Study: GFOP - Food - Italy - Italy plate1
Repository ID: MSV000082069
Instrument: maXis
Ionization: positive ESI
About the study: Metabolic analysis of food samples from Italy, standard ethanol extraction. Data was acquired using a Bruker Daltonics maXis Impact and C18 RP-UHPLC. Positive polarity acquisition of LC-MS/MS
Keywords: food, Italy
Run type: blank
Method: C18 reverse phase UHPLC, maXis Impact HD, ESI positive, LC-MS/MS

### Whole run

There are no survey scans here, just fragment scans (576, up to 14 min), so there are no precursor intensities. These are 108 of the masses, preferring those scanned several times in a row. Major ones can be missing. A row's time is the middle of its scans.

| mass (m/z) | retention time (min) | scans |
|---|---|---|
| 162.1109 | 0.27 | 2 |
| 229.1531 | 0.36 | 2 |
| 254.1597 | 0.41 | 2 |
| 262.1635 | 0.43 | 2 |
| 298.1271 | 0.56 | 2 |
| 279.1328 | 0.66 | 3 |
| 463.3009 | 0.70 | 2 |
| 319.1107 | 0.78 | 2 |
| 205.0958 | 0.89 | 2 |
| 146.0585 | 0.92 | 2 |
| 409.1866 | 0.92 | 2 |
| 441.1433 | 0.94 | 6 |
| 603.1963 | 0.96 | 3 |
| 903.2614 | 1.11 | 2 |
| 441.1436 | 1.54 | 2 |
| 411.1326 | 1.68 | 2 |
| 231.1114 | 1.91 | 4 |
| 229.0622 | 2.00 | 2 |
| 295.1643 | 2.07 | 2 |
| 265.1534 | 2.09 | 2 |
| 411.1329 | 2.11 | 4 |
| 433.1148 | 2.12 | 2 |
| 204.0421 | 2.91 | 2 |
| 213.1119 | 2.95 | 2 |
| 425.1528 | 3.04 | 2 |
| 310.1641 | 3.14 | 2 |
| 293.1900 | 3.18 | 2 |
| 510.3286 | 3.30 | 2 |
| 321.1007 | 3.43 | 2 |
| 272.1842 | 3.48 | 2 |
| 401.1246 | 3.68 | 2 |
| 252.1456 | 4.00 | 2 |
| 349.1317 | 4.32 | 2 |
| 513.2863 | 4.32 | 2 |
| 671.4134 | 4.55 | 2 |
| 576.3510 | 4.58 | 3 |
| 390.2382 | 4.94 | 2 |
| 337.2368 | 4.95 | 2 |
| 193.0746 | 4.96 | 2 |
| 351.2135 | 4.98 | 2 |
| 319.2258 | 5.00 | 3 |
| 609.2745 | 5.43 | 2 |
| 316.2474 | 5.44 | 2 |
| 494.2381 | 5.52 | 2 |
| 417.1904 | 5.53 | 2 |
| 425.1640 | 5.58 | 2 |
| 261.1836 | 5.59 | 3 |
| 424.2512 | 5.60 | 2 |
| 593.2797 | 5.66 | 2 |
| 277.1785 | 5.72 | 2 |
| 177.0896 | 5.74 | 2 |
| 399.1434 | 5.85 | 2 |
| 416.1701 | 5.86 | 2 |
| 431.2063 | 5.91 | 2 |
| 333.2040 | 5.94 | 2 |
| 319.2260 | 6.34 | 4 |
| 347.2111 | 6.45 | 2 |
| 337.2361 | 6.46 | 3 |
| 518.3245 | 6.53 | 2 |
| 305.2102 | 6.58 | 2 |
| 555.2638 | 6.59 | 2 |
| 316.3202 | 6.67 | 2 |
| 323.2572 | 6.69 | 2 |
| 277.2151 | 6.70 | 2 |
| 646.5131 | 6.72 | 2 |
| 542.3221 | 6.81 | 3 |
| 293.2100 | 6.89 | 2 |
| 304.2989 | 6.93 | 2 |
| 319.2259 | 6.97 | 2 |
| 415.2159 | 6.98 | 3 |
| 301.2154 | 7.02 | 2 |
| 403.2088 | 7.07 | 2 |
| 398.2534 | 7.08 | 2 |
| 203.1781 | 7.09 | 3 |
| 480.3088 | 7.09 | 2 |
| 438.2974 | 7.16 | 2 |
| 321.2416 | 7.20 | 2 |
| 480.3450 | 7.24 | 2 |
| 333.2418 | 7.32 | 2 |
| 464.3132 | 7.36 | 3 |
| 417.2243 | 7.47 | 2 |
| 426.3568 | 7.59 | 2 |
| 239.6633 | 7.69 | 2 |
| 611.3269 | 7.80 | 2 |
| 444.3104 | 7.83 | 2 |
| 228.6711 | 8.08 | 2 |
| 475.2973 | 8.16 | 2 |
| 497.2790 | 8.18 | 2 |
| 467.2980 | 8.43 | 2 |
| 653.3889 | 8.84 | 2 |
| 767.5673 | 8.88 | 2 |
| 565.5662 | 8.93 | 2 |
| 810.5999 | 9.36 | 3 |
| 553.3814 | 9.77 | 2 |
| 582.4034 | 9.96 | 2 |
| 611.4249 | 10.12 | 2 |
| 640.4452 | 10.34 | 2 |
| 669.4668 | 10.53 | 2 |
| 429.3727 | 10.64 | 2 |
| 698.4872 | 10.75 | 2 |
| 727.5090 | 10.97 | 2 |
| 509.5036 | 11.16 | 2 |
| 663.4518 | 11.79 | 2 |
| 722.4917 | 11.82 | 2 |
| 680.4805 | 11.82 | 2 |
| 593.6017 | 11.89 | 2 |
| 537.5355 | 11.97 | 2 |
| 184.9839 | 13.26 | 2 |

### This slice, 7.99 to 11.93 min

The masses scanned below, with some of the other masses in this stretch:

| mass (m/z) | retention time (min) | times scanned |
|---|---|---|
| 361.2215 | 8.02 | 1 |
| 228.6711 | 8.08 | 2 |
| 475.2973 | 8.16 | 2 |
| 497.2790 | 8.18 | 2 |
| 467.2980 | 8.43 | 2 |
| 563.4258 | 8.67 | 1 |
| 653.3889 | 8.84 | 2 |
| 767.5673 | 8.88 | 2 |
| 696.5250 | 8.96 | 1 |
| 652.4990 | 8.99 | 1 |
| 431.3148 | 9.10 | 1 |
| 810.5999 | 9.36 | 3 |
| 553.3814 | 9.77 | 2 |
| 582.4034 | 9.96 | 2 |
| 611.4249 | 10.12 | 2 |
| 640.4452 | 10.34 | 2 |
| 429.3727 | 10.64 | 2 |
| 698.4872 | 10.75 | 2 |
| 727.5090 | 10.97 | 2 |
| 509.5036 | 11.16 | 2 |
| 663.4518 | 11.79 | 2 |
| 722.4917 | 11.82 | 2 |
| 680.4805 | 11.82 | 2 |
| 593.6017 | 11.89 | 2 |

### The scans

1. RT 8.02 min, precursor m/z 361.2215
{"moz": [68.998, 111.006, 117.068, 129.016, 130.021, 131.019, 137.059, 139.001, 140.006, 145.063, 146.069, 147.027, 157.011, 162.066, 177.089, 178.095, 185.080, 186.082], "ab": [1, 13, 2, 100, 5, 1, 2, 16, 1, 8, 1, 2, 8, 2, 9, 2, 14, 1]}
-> [M+H]+ of C18H32O7, probably Tributyl citrate, CCCCOC(=O)CC(O)(CC(=O)OCCCC)C(=O)OCCCC. Estimated probability 0.79. Class: Carboxylic acids and derivatives.
Chance of each structure for C18H32O7 [M+H]+: Tributyl citrate, CCCCOC(=O)CC(O)(CC(=O)OCCCC)C(=O)OCCCC 79%; dibutyl 2-(1-butylperoxyethenyl)-2-hydroxybutanedioate, C=C(OOCCCC)C(O)(CC(=O)OCCCC)C(=O)OCCCC 5%; tris(2-methylpropyl) 2-hydroxypropane-1,2,3-tricarboxylate, CC(C)COC(=O)CC(O)(CC(=O)OCC(C)C)C(=O)OCC(C)C 4%; not listed 12%
Assigned peaks: 185.080 C9H13O4+; 177.089 C11H13O2+; 157.011 C6H5O5+; 145.063 C10H9O+; 129.016 C5H5O4+; 111.006 C5H3O3+

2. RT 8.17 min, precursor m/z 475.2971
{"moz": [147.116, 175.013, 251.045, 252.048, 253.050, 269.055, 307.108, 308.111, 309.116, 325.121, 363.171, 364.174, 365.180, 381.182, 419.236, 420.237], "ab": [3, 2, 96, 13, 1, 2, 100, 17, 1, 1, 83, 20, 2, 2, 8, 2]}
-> Ion C28H44O4P+, likely [M+H]+ of C28H43O4P; structure open. Estimated probability 0.90. Class: Organic phosphoric acids and derivatives.
Assigned peaks: 363.171 C20H28O4P+; 307.108 C16H20O4P+

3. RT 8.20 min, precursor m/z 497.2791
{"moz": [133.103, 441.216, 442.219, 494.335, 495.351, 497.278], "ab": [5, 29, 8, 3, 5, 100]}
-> Comes out with scan 2, and together they fit one molecule, C28H43O4P, as [M+H]+ there and [M+Na]+ here. [M+Na]+ of C28H43O4P; best candidate, uncertain: bis(2,4-ditert-butylphenyl) hydrogen phosphate, CC(C)(C)c1ccc(OP(=O)(O)Oc2ccc(C(C)(C)C)cc2C(C)(C)C)c(C(C)(C)C)c1. Estimated probability 0.51. Class: Organic phosphoric acids and derivatives. This ion alone may not settle the call.
Assigned peaks: 497.278 C28H43NaO4P+ precursor; 441.216 C24H35NaO4P+ (C4H8 lost)

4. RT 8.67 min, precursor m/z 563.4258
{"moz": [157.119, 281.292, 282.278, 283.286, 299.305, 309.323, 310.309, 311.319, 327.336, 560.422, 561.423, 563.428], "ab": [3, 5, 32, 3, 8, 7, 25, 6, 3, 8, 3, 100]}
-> Candidate ion formulas, none certain: C29H59N2O8+ 0.14.

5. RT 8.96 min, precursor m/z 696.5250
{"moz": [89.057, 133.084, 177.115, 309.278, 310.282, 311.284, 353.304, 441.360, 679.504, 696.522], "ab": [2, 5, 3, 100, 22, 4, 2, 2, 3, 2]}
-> Tentatively CCCCCCCCC=CCCCCCCCC(=O)OCCOCCOCCOCCOCCOCCOCCOCCOCCO or a related isomer (C36H70O11, [M+NH4]+). Estimated probability 0.56.
Assigned peaks: 696.522 C36H74NO11+ precursor; 309.278 C20H37O2+; 133.084 C6H13O3+

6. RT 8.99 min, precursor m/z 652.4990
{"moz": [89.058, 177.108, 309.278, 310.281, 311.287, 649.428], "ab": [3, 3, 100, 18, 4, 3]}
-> Tentatively CCCCCCCCC=CCCCCCCCC(=O)OCCOCCOCCOCCOCCOCCOCCOCCO or a related isomer (C34H66O10, [M+NH4]+). Estimated probability 0.59. Class: Fatty Acyls.
Assigned peaks: 309.278 C20H37O2+

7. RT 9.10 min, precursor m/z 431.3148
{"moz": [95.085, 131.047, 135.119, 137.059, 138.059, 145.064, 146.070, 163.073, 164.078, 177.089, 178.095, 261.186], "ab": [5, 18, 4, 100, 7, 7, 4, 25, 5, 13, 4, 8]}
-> Ion C27H43O4+, likely [M+H]+ of C27H42O4; structure open. Estimated probability 0.71.
Chance of each structure for C27H42O4 [M+H]+: CCCCCC1CC(CCc2ccc(O)c(OC)c2)OC(C=C(C)CCC=C(C)C)O1 49%; not listed 51%
Assigned peaks: 177.089 C11H13O2+; 163.073 C10H11O2+; 145.064 C10H9O+; 137.059 C8H9O2+; 131.047 C9H7O+; 95.085 C7H11+

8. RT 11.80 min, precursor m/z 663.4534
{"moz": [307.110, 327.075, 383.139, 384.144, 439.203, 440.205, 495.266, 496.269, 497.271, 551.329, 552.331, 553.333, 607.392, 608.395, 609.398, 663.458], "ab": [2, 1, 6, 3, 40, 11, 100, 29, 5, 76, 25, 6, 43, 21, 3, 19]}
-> Putatively Tris(2,4-di-tert-butylphenyl)phosphate (C42H63O4P, [M+H]+): CC(C)(C)c1cc(C(C)(C)C)ccc1OP(=O)(Oc1ccc(C(C)(C)C)cc1C(C)(C)C)Oc1ccc(C(C)(C)C)cc1C(C)(C)C. Class: Organic acids and derivatives / Organic phosphoric acids and derivatives.
Assigned peaks: 607.392 C38H56O4P+ (C4H8 lost); 551.329 C34H48O4P+; 495.266 C30H40O4P+; 439.203 C26H32O4P+; 383.139 C22H24O4P+

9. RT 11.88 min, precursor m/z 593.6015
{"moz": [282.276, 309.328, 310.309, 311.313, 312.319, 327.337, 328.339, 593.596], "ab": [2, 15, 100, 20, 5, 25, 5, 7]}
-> [M+H]+ of C38H76N2O2; probably CCCCCCCCCCCCCCCCCC(=O)NCCNC(=O)CCCCCCCCCCCCCCCCC or a near isomer. Estimated probability 0.75.
Assigned peaks: 593.596 C38H77N2O2+ precursor; 327.337 C20H43N2O+; 310.309 C20H40NO+

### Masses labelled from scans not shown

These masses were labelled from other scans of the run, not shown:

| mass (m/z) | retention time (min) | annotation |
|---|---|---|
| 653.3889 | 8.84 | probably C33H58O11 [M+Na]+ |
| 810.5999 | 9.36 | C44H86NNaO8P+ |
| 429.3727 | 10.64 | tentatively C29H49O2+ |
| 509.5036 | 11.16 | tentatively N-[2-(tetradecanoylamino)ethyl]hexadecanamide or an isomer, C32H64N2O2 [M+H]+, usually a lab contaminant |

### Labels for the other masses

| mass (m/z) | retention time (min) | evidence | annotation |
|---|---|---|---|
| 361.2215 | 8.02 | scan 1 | likely Tributyl citrate, C18H32O7 [M+H]+, usually a lab contaminant |
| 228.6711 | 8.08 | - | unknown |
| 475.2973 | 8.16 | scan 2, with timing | probably [M+H]+ of the molecule that gives 497.2790 (C28H43O4P), usually a lab contaminant |
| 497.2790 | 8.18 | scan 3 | tentatively bis(2,4-ditert-butylphenyl) hydrogen phosphate, C28H43O4P [M+Na]+, usually a lab contaminant |
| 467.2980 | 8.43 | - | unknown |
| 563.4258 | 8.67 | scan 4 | unknown |
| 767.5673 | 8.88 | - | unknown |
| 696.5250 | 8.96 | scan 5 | tentatively CCCCCCCCC=CCCCCCCCC(=O)OCCOCCOCCOCCOCCOCCOCCOCCOCCO or an isomer, C36H70O11 [M+NH4]+, usually a lab contaminant |
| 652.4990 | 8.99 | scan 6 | tentatively CCCCCCCCC=CCCCCCCCC(=O)OCCOCCOCCOCCOCCOCCOCCOCCO or an isomer, C34H66O10 [M+NH4]+, usually a lab contaminant |
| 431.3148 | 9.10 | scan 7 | probably C27H42O4 [M+H]+ |
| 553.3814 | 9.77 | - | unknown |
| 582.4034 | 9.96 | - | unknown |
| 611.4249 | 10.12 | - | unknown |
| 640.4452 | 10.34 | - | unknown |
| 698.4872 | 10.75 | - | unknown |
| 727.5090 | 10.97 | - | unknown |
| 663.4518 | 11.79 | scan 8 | putatively Tris(2,4-di-tert-butylphenyl)phosphate, C42H63O4P [M+H]+, usually a lab contaminant |
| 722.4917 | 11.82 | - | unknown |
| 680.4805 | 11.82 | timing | probably [M+NH4]+ of the molecule that gives 663.4518 (putatively Tris(2,4-di-tert-butylphenyl)phosphate), usually a lab contaminant |
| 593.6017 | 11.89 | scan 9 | likely CCCCCCCCCCCCCCCCCC(=O)NCCNC(=O)CCCCCCCCCCCCCCCCC or an isomer, C38H76N2O2 [M+H]+, usually a lab contaminant |

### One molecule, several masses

- At 8.18 min, 2 masses probably come from one molecule, tentatively bis(2,4-ditert-butylphenyl) hydrogen phosphate (C28H43O4P), usually a lab contaminant: 497.2790 [M+Na]+ and 475.2973 [M+H]+.
- At 11.79 min, 2 masses probably come from one molecule, putatively Tris(2,4-di-tert-butylphenyl)phosphate (C42H63O4P), usually a lab contaminant: 663.4518 [M+H]+ and 680.4805 [M+NH4]+.